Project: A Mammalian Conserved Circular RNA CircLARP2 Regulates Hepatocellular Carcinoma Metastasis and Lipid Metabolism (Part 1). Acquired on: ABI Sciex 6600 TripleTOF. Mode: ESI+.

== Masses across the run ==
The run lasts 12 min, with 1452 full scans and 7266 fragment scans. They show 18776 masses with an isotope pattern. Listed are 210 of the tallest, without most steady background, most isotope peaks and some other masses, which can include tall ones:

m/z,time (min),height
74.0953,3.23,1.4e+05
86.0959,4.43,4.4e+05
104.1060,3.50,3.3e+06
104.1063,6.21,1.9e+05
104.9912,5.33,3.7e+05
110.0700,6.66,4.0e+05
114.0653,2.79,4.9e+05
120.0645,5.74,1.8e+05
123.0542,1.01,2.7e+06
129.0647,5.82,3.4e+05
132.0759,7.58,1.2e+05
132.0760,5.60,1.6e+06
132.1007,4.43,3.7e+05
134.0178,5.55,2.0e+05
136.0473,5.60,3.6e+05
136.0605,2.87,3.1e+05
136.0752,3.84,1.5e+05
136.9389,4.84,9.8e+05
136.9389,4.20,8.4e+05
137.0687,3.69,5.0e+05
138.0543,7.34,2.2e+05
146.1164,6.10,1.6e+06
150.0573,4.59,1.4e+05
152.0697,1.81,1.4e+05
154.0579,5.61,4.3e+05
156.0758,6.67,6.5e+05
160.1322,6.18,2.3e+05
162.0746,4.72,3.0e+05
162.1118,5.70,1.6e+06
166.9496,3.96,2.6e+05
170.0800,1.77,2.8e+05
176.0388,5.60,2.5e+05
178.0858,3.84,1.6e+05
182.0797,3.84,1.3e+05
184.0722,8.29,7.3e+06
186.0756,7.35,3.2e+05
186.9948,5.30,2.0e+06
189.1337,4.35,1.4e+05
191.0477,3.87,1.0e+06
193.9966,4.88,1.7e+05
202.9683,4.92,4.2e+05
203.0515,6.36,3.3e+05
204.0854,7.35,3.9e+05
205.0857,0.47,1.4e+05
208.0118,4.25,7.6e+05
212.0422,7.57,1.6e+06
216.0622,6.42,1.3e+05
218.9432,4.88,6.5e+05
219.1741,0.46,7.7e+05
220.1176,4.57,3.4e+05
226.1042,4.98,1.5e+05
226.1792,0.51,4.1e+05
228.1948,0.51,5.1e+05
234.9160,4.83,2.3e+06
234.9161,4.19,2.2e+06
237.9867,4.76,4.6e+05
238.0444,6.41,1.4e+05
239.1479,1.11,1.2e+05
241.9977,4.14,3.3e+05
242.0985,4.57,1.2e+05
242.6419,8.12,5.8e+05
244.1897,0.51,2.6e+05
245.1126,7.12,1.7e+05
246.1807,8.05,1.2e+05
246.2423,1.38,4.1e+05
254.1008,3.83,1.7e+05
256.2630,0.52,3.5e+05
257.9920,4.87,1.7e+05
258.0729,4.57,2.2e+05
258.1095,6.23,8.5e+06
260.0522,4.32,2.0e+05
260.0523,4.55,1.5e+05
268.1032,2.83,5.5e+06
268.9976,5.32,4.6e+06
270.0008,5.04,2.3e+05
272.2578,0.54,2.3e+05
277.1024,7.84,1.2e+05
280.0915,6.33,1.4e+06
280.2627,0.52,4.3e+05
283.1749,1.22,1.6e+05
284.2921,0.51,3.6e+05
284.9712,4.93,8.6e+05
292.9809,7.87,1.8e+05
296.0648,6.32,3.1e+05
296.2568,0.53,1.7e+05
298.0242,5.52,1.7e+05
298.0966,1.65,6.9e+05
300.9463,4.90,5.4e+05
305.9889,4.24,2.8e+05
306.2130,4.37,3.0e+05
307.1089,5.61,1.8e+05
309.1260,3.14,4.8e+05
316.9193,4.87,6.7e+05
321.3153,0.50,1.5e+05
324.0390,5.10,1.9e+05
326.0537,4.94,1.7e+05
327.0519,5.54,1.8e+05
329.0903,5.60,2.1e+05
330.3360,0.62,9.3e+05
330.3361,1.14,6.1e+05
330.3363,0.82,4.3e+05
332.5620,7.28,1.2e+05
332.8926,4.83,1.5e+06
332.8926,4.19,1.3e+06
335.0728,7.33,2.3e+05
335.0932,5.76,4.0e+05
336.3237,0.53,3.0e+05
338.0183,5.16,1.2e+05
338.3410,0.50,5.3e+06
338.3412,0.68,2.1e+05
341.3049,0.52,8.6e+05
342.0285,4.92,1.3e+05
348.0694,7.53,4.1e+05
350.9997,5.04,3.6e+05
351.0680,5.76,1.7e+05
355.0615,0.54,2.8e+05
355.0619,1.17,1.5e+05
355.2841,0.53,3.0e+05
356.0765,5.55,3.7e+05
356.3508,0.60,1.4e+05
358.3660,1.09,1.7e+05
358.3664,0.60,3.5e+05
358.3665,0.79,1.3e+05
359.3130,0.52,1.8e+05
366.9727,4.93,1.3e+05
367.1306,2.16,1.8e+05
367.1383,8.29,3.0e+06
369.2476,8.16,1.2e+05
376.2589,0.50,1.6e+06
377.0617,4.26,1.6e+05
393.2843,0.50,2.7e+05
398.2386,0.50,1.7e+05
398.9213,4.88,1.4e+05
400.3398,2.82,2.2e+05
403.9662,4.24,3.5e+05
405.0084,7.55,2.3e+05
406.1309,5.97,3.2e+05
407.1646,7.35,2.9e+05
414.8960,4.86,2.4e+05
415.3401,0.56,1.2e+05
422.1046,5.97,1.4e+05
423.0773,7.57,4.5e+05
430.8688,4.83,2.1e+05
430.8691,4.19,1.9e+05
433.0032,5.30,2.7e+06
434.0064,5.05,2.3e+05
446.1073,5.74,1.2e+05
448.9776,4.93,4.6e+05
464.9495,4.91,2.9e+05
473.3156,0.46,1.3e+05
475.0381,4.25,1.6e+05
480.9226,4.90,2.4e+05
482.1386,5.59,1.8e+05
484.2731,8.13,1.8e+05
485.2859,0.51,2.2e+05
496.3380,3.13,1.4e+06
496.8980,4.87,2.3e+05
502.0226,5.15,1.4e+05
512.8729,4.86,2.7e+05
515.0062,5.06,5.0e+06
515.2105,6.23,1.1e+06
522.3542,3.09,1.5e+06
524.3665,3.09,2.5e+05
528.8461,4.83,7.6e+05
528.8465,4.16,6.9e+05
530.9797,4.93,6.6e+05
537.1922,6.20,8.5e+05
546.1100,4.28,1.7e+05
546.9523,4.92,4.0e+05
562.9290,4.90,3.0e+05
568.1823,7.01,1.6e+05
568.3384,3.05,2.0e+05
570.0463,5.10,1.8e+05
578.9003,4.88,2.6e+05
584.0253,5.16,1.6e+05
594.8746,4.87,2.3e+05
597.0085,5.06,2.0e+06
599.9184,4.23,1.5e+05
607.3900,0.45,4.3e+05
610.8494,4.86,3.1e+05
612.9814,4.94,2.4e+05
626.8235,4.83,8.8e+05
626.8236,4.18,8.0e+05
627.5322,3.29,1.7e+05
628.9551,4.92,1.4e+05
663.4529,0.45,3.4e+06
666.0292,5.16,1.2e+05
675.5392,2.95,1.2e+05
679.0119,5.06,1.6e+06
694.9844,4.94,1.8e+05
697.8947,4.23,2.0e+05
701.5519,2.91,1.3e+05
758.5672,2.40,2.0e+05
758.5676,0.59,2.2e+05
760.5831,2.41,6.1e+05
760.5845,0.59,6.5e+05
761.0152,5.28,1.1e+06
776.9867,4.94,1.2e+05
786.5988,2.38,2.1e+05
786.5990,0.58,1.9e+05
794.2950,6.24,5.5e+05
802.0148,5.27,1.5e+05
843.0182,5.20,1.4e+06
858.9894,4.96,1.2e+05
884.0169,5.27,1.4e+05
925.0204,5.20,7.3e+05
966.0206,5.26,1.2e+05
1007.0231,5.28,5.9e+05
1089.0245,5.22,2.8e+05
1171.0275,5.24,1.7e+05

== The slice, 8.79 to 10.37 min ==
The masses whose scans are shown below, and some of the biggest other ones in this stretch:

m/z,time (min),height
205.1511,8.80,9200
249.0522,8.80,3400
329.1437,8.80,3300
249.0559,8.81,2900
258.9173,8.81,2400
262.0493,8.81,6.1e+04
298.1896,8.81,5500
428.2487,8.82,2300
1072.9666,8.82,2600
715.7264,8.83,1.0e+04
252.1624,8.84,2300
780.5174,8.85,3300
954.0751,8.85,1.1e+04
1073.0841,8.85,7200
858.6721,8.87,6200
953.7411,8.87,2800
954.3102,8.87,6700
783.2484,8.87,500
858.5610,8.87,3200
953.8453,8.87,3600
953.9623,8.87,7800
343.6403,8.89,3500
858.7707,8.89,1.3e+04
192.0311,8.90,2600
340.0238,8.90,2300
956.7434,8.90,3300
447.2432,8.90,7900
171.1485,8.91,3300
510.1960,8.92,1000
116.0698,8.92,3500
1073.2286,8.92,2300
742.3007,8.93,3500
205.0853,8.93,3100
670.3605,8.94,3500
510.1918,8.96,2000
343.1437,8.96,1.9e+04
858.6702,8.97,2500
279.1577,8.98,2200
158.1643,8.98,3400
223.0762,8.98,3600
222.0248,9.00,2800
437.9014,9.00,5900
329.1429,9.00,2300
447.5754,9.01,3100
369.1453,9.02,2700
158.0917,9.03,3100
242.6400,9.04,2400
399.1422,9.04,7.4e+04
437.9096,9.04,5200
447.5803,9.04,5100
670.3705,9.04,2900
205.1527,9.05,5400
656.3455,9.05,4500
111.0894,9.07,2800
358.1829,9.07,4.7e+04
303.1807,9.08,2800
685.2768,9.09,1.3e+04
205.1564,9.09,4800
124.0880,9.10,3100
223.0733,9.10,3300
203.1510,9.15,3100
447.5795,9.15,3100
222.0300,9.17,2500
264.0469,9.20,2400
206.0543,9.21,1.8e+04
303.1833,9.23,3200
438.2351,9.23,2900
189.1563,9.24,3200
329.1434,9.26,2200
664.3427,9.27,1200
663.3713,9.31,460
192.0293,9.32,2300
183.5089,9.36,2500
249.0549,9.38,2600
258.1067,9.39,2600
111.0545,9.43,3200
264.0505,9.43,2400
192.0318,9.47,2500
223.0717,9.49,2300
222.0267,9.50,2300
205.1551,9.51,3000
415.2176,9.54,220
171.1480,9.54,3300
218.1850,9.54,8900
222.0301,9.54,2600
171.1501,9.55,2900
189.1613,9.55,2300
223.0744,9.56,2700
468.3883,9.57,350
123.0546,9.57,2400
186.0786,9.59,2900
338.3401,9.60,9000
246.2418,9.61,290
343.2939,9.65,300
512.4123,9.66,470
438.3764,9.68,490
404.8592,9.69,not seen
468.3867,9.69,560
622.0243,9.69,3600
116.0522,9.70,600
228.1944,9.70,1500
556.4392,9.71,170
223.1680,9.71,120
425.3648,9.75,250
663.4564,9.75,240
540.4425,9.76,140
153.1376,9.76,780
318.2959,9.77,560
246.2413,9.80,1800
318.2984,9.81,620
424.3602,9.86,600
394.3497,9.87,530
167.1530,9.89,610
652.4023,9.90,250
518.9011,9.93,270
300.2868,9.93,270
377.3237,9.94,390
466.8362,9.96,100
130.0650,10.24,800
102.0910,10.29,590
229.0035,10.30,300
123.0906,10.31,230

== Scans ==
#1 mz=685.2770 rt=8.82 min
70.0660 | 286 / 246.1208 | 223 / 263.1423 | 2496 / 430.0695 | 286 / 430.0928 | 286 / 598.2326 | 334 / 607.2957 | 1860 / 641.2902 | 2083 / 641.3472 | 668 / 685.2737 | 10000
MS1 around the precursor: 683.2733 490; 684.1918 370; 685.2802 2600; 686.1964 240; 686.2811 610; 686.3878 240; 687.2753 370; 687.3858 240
Mass differences fit CO2 to 641.2902. Fragments with one fitting formula: 70.0660 C4H8N+. Formula: undetermined. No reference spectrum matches.

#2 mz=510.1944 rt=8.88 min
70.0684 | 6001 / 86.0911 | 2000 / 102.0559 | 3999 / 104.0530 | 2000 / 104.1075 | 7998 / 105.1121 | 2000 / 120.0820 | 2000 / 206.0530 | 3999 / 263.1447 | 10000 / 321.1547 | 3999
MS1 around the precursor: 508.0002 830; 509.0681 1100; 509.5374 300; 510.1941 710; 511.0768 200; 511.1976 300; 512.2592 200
Fragments with one fitting formula: 104.1075 C5H14NO+, 102.0559 C4H8NO2+. Possible markers: 104.1075 (choline). Formula: undetermined. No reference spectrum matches.

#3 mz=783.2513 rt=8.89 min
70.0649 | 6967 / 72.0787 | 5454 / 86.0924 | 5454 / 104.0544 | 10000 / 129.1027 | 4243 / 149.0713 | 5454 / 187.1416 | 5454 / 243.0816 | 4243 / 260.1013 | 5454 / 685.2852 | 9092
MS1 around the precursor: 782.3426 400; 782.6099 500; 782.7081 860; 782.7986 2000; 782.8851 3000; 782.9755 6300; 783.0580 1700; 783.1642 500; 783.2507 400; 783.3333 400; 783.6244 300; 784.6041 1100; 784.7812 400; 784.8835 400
Fragments with one fitting formula: 70.0649 C4H8N+. Possible markers: 70.0649 (proline immonium). Formula: undetermined. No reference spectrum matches. The spectrum may be mixed.

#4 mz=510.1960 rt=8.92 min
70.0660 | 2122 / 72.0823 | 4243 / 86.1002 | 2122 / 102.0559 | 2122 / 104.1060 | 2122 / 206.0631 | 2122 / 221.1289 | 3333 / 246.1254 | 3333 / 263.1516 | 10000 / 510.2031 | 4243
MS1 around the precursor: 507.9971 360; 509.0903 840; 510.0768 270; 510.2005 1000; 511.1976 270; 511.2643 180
Fragments with one fitting formula: 104.1060 C5H14NO+, 102.0559 C4H8NO2+, 70.0660 C4H8N+. Possible markers: 104.1060 (choline), 70.0660 (proline immonium). Formula: undetermined. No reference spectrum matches.

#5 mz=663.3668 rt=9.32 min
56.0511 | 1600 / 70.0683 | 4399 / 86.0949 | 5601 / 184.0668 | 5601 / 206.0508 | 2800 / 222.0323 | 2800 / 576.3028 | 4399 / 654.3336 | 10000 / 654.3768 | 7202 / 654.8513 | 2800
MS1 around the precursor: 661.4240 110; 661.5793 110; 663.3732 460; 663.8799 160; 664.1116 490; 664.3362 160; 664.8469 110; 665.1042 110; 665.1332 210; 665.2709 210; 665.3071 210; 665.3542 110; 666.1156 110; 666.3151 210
Fragments with one fitting formula: 86.0949 C5H12N+. Possible markers: 86.0949 (leucine or isoleucine immonium). Formula: undetermined. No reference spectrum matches.

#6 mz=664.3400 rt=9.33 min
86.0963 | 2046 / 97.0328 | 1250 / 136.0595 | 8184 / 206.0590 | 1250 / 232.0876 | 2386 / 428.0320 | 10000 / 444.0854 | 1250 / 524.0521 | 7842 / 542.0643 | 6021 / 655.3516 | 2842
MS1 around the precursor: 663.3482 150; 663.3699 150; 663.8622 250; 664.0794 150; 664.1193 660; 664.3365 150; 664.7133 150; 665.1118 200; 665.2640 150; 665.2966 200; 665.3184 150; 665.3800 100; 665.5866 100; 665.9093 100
Fragments with one fitting formula: 86.0963 C5H12N+. Formula: undetermined. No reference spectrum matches. The spectrum may be mixed.

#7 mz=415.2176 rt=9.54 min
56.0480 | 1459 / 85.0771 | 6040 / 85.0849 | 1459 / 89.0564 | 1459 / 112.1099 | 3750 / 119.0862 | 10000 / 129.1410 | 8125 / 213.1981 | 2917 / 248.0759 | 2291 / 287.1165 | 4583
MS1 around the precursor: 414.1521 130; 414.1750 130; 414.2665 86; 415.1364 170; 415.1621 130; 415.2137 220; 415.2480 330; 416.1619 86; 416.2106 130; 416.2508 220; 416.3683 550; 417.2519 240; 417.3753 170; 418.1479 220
Fragments with one fitting formula: 119.0862 C9H11+, 85.0771 C4H9N2+, 56.0480 C3H6N+. Formula: undetermined. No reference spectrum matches. The spectrum may be mixed.

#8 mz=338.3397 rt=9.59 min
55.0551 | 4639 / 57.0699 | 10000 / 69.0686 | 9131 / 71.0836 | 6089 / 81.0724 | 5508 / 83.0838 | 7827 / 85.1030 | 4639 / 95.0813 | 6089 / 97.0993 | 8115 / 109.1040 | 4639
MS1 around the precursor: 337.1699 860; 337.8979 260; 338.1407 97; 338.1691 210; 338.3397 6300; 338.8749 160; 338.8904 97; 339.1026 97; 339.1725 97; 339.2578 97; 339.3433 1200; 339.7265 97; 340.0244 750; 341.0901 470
The ion is C22H44NO+. A better scan would help confirm this. Some main peaks are unassigned, so the spectrum may be mixed.

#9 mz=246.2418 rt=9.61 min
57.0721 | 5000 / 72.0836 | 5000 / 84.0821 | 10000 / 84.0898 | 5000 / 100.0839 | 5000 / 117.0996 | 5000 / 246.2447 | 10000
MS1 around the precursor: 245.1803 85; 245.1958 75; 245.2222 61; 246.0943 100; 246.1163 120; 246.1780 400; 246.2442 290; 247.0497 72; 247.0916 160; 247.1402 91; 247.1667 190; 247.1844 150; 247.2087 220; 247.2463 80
The ion is C14H32NO2+. A better scan would help confirm this. The spectrum may be mixed.

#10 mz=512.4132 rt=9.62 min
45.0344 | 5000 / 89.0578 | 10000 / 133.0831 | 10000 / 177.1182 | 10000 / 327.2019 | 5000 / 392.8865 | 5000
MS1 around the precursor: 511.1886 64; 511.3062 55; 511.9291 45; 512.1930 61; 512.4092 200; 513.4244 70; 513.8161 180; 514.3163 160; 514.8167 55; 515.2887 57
The ion is C26H58NO8+. A better scan would help confirm this. Some main peaks are unassigned, so the spectrum may be mixed. The spectrum may be mixed.

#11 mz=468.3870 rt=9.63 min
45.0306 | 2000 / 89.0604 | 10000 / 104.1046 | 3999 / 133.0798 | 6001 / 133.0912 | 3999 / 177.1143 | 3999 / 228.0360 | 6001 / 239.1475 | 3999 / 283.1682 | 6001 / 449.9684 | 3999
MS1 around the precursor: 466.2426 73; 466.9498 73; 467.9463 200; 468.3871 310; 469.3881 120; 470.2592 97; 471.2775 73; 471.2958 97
Tentative composition C24H54NO7+. A better scan would help confirm this. Some main peaks are unassigned, so the spectrum may be mixed.

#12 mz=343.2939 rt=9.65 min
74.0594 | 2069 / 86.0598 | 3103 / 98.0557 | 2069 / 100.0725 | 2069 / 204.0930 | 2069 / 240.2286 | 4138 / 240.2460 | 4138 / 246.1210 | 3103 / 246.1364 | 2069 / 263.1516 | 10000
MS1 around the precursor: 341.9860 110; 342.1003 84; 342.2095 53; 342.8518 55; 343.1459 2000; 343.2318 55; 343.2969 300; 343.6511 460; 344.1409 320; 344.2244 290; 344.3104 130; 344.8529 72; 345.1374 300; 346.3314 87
Tentative composition C19H39N2O3+. A better scan would help confirm this. Some main peaks are unassigned, so the spectrum may be mixed. The spectrum may be mixed.

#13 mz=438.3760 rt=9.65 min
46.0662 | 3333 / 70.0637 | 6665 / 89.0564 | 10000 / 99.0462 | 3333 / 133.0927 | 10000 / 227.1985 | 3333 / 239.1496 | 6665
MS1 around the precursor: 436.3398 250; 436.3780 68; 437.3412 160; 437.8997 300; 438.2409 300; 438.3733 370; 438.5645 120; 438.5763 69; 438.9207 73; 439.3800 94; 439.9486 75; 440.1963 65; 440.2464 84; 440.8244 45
Tentative composition C23H52NO6+. A better scan would help confirm this. The spectrum may be mixed.

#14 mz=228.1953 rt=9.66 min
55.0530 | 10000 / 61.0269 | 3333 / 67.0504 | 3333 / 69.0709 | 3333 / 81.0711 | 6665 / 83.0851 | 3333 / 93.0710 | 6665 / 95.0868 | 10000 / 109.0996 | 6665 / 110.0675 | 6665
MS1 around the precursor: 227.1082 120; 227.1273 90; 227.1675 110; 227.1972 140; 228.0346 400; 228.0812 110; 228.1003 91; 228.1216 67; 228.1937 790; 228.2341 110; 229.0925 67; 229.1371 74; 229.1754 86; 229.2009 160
The ion is C13H26NO2+.
Peak formulas, by exact mass: 109.0996 = C8H13+; 95.0868 = C7H11+; 93.0710 = C7H9+; 83.0851 = C6H11+; 81.0711 = C6H9+; 69.0709 = C5H9+; 61.0269 = C2H5O2+; 55.0530 = C4H7+

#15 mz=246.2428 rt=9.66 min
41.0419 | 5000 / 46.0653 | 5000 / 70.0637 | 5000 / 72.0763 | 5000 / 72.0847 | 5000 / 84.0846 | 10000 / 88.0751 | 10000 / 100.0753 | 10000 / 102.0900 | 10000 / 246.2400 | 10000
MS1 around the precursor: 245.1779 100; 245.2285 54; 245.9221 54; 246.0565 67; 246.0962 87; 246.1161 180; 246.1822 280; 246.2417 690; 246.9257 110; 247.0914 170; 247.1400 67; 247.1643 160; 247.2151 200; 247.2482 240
The ion is C14H32NO2+. A better scan would help confirm this. The spectrum may be mixed.
Peak formulas, by exact mass: 246.2400 = precursor; 102.0900 = C5H12NO+; 100.0753 = C5H10NO+; 88.0751 = C4H10NO+; 70.0637 = C4H8N+; 46.0653 = C2H8N+
Ranked candidates: Myristic acid, CCCCCCCCCCCCCC(=O)O as [M+NH4]+ (27%); 2-[decyl(2-hydroxyethyl)amino]ethanol, CCCCCCCCCCN(CCO)CCO as [M+H]+ (20%); not listed (53%)

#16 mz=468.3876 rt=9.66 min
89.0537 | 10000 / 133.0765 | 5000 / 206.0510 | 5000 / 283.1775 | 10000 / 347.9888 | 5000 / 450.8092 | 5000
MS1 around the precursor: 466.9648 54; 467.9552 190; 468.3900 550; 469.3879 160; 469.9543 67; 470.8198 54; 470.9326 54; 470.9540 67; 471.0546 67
Tentative composition C24H54NO7+. A better scan would help confirm this. Some main peaks are unassigned, so the spectrum may be mixed.

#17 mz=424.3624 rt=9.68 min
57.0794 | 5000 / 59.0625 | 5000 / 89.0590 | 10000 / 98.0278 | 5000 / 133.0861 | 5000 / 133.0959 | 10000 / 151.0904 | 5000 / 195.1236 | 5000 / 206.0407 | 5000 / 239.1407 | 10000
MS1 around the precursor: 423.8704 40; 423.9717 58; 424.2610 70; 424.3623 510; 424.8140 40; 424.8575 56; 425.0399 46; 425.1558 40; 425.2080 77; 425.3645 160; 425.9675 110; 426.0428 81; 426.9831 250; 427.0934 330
The ion is C22H50NO6+. A better scan would help confirm this. Some main peaks are unassigned, so the spectrum may be mixed. The spectrum may be mixed.

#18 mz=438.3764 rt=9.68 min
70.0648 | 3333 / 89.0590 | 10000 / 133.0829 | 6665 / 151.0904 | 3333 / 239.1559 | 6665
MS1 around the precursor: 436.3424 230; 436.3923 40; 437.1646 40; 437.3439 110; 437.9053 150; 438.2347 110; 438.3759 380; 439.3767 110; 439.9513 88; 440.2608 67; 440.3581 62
The ion is C23H52NO6+. A better scan would help confirm this. Some main peaks are unassigned, so the spectrum may be mixed. The spectrum may be mixed.

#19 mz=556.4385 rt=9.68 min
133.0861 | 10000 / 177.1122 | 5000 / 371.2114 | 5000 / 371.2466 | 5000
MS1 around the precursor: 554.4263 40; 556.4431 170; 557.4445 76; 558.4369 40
Tentatively Octaethylene glycol monododecyl ether, CCCCCCCCCCCCOCCOCCOCCOCCOCCOCCOCCOCCO or a related isomer (C28H58O9, [M+NH4]+). A better scan would help confirm this. The spectrum may be mixed.
Peak formulas, by exact mass: 177.1122 = C8H17O4+; 133.0861 = C6H13O3+

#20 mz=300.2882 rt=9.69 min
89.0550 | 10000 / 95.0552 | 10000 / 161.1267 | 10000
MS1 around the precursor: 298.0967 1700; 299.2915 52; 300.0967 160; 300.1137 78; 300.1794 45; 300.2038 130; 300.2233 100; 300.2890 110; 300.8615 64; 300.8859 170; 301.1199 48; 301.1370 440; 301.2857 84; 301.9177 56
Tentative composition C18H38NO2+. Some main peaks are unassigned, so the spectrum may be mixed. The spectrum may be mixed.

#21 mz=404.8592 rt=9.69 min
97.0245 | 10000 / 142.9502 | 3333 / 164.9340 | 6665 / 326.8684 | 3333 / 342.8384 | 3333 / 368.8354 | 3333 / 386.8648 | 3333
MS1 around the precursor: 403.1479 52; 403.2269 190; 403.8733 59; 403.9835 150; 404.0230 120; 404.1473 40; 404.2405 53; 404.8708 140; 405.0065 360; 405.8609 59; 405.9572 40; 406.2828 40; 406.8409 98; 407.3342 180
Likely inorganic or metal-containing ion.

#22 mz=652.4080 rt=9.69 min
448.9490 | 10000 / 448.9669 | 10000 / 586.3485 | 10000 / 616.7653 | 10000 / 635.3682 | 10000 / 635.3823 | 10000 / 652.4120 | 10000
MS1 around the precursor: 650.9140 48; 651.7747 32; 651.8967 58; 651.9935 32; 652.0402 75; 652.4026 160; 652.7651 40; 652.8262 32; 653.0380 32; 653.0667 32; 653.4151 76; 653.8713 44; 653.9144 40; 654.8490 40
Tentative composition C28H62NO15+. A better scan would help confirm this. The spectrum may be mixed.

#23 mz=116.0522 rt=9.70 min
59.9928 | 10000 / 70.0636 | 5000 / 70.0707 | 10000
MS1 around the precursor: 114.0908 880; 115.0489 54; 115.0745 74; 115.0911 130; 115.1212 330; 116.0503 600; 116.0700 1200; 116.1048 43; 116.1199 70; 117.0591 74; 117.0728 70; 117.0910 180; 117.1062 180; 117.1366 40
The ion is C5H10NS+. A better scan would help confirm this. Some main peaks are unassigned, so the spectrum may be mixed. The spectrum may be mixed.

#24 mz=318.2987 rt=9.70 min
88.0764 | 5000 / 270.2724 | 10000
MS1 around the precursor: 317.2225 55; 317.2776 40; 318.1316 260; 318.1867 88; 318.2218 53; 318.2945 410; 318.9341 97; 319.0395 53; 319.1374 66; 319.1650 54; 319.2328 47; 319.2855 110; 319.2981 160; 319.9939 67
Tentative composition C18H40NO3+. A better scan would help confirm this. Some main peaks are unassigned, so the spectrum may be mixed.

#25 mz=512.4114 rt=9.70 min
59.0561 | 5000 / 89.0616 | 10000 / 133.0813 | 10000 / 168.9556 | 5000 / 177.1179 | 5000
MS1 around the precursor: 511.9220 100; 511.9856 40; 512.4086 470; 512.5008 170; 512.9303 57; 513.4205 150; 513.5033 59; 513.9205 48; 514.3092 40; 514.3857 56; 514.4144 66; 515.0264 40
The ion is C26H58NO8+. A better scan would help confirm this. Some main peaks are unassigned, so the spectrum may be mixed. The spectrum may be mixed.

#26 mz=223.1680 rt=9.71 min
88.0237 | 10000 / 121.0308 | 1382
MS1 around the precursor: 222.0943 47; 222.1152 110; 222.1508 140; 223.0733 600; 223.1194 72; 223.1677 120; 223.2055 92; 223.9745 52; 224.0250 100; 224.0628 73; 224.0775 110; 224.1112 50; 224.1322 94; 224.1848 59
Tentative composition C12H24NaO2+. Another ion of the same compound would help confirm this. Some main peaks are unassigned, so the spectrum may be mixed. The spectrum may be mixed.

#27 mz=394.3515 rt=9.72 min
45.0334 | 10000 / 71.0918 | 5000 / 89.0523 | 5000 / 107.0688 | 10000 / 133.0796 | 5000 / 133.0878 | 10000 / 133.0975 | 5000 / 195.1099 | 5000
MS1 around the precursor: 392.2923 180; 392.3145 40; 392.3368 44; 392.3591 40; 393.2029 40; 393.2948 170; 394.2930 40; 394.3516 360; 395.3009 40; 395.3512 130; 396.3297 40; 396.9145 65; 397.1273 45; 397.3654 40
The ion is C21H48NO5+. A better scan would help confirm this.

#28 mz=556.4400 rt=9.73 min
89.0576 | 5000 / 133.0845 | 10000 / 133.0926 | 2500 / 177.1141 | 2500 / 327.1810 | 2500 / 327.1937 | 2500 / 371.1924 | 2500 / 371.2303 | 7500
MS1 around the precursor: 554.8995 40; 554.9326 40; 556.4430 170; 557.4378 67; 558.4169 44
The ion is C28H62NO9+. Class: Organooxygen compounds. A better scan would help confirm this. The spectrum may be mixed.
Peak formulas, by exact mass: 371.2303 = C16H35O9+; 133.0845 = C6H13O3+

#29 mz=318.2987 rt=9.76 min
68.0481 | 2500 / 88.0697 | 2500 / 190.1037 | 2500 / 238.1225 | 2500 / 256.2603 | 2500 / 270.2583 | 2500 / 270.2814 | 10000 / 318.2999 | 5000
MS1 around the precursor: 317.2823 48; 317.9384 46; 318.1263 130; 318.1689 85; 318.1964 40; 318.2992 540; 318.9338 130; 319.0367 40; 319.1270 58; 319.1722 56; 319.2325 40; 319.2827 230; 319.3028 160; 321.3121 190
Tentative composition C18H40NO3+. A better scan would help confirm this. The spectrum may be mixed.
Peak formulas, by exact mass: 318.2999 = precursor; 270.2814 = C17H36NO+ (loss of CH4O2); 68.0481 = C4H6N+

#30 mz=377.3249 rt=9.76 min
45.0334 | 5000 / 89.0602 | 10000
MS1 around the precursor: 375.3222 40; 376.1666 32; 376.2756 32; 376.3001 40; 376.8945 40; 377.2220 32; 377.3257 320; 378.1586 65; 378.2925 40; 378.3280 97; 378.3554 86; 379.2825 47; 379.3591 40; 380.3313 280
Tentative composition C21H45O5+. Another ion of the same compound would help confirm this.
Peak formulas, by exact mass: 45.0334 = C2H5O+

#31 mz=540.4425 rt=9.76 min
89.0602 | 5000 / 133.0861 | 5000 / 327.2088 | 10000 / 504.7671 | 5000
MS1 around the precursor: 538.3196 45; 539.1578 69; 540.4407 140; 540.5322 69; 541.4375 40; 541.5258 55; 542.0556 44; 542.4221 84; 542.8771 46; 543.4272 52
The ion is C28H62NO8+. A better scan would help confirm this. The spectrum may be mixed.

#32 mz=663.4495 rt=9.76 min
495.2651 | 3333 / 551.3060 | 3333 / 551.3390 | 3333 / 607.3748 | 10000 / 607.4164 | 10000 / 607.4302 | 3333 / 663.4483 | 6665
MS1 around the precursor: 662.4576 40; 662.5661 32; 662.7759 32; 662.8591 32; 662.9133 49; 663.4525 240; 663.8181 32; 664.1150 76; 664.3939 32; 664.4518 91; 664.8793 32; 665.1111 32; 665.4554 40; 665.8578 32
Tentative composition C42H64O4P+. A better scan would help confirm this. Some main peaks are unassigned, so the spectrum may be mixed. The spectrum may be mixed.

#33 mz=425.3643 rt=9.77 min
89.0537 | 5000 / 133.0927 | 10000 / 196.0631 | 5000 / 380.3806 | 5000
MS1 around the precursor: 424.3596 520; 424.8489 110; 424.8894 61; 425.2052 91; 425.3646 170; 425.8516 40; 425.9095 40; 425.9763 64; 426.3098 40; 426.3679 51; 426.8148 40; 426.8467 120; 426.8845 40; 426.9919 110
Tentative composition C22H50NO6+. The selected precursor is its M+1 isotope peak. The spectrum may be mixed.

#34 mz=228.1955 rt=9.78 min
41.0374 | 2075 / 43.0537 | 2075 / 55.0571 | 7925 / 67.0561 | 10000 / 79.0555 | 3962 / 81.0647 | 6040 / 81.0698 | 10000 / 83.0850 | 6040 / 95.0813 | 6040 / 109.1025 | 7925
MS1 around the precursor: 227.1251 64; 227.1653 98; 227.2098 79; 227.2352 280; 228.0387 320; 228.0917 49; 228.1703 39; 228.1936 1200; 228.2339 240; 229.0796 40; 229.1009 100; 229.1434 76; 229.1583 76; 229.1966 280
Tentative composition C13H26NO2+. A better scan would help confirm this. Some main peaks are unassigned, so the spectrum may be mixed.

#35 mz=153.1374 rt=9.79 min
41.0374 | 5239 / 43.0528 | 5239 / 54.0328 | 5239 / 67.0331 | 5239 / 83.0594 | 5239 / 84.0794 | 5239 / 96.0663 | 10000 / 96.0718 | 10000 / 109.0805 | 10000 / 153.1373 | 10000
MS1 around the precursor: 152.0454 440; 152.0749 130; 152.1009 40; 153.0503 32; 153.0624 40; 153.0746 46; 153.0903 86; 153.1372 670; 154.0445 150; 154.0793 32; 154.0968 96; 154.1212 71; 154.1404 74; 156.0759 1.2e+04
Tentative composition C9H17N2+. A better scan would help confirm this. Some main peaks are unassigned, so the spectrum may be mixed.

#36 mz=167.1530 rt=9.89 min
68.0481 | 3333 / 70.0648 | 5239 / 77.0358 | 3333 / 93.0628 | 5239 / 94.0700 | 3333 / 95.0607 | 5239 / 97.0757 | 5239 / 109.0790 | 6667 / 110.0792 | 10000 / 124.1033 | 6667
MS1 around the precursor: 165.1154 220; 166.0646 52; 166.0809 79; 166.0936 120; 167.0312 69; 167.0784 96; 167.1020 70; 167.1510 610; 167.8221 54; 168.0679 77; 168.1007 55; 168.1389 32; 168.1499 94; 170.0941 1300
Fragments with one fitting formula: 95.0607 C5H7N2+, 70.0648 C4H8N+. Possible markers: 70.0648 (proline immonium). Formula: undetermined. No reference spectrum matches.

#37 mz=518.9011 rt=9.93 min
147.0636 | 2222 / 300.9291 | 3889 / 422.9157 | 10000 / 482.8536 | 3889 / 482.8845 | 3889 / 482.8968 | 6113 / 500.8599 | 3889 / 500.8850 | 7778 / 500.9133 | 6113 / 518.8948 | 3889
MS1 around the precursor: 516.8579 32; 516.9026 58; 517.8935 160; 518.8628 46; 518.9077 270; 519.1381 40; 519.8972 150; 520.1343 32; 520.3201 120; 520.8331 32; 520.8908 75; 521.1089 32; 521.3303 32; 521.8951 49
Likely inorganic or metal-containing ion.

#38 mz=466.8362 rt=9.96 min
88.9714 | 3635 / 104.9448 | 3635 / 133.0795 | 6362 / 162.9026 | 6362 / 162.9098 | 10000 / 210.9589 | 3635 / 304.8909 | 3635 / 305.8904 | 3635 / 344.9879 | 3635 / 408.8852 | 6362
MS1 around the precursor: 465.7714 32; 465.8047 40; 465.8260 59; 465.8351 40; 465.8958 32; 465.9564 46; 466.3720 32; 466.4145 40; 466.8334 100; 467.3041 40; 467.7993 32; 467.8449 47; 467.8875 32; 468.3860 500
Likely inorganic or metal-containing ion. The spectrum may be mixed.

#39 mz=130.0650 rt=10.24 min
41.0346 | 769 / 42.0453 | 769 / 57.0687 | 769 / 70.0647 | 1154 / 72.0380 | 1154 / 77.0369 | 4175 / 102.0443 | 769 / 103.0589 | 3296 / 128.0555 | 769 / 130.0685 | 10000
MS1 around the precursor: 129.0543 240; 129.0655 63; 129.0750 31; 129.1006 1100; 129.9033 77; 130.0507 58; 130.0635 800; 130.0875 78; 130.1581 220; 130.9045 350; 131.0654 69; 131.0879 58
Formula: undetermined. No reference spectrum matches.

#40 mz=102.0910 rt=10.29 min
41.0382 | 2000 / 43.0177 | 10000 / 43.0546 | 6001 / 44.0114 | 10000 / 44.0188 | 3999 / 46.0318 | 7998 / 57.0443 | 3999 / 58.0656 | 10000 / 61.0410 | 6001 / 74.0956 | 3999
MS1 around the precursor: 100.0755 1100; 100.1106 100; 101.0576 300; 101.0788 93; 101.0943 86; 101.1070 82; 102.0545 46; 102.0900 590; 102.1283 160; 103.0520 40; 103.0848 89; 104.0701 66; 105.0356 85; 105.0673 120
The ion is C5H12NO+. Some main peaks are unassigned, so the spectrum may be mixed.

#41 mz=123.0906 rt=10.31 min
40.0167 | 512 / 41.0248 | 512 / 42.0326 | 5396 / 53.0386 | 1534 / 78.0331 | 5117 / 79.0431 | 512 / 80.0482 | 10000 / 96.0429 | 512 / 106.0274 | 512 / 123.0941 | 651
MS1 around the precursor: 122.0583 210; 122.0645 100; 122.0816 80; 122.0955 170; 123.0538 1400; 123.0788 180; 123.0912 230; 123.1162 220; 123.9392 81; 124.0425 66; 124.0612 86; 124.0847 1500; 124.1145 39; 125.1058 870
Mass differences fit C2H7N to 78.0331. Fragments with one fitting formula: 53.0386 C4H5+, 42.0326 C2H4N+, 40.0167 C2H2N+. Formula: undetermined. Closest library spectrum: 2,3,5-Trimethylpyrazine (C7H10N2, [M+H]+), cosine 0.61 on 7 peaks; too weak to name it. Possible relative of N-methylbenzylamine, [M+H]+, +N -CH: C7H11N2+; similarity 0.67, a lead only. The spectrum may be mixed.

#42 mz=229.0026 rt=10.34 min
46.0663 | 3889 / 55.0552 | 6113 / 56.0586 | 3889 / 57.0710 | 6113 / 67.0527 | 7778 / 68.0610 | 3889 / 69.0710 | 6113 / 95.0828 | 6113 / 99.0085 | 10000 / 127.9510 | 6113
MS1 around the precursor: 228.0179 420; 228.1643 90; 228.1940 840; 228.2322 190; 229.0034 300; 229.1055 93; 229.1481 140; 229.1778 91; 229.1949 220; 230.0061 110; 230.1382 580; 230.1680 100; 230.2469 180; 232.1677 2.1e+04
Fragments with one fitting formula: 99.0085 C4H3O3+. Formula: undetermined. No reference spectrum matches. The spectrum may be mixed.

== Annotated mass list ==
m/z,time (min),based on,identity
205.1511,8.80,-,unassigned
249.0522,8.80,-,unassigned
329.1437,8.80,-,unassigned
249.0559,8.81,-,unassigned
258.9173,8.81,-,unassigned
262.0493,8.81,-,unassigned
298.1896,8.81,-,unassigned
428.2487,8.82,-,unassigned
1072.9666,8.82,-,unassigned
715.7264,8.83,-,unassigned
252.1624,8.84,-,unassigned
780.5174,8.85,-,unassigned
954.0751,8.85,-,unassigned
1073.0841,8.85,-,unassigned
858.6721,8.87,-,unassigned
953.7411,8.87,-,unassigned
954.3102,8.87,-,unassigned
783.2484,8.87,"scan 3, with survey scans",probably an isotope peak of 781.2468
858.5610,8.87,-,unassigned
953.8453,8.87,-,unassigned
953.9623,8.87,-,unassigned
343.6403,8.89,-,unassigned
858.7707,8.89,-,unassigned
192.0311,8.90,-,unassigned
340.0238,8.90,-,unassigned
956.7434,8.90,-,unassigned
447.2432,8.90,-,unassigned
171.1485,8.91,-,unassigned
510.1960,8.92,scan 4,unassigned
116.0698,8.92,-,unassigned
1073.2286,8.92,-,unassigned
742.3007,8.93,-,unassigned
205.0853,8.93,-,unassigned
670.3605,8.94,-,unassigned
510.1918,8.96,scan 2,unassigned
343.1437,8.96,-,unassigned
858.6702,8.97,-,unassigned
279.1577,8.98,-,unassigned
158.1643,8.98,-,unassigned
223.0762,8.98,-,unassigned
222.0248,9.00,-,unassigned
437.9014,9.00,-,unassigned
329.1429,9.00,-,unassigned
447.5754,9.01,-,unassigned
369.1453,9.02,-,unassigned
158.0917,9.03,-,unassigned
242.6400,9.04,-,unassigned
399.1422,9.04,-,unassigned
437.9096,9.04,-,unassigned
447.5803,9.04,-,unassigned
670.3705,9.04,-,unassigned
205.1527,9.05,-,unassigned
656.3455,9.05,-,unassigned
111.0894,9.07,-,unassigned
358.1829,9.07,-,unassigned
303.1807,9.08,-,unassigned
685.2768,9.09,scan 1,unassigned
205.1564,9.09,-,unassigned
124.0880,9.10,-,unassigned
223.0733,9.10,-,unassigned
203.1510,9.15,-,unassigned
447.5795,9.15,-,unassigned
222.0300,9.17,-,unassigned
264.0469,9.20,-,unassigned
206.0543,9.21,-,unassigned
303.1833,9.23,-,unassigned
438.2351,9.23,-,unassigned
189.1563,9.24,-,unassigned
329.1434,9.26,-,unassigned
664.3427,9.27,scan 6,unassigned
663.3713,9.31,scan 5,unassigned
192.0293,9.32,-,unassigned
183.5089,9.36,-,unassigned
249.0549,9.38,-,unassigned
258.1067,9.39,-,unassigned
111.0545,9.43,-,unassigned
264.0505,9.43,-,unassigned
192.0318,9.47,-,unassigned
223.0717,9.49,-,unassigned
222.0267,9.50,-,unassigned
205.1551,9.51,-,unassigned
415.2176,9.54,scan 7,unassigned
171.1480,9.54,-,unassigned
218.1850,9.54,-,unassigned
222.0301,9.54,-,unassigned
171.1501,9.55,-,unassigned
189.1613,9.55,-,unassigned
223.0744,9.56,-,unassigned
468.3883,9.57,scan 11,tentatively C24H54NO7+ (the spectrum may be mixed)
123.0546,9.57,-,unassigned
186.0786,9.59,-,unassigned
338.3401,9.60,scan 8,probably C22H44NO+ (the spectrum may be mixed)
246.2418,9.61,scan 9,probably C14H32NO2+ (the spectrum may be mixed)
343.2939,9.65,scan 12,tentatively C19H39N2O3+ (the spectrum may be mixed)
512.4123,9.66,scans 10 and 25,probably C26H58NO8+ (the spectrum may be mixed)
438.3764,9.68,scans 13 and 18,tentatively C23H52NO6+ (the spectrum may be mixed)
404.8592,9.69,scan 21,"probably an inorganic or metal-containing ion (not in the survey scan, so doubtful)"
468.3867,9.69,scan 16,tentatively C24H54NO7+ (the spectrum may be mixed)
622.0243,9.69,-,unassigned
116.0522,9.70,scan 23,probably C5H10NS+ (the spectrum may be mixed)
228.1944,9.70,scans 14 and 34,C13H26NO2+
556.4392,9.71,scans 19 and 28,"tentatively Octaethylene glycol monododecyl ether or an isomer, C28H58O9 [M+NH4]+ (the spectrum may be mixed), usually a lab contaminant"
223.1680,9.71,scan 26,tentatively C12H24NaO2+ (the spectrum may be mixed)
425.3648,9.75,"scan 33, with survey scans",probably an isotope peak of 424.3602
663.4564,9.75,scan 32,tentatively C42H64O4P+ (the spectrum may be mixed)
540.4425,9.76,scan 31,probably C28H62NO8+ (the spectrum may be mixed)
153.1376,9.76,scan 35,tentatively C9H17N2+ (the spectrum may be mixed)
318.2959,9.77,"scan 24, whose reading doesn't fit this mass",unassigned
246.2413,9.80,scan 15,probably C14H32NO2+ (the spectrum may be mixed)
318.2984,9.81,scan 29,tentatively C18H40NO3+ (the spectrum may be mixed)
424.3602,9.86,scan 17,probably C22H50NO6+ (the spectrum may be mixed)
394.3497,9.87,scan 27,probably C21H48NO5+
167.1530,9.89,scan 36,unassigned
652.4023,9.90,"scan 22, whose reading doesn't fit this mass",unassigned
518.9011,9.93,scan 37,probably an inorganic or metal-containing ion
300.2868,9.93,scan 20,tentatively C18H38NO2+ (the spectrum may be mixed)
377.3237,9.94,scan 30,tentatively C21H45O5+
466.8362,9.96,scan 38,probably an inorganic or metal-containing ion
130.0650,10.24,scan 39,unassigned
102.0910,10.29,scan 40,probably C5H12NO+ (the spectrum may be mixed)
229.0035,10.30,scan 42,unassigned
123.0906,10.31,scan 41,unassigned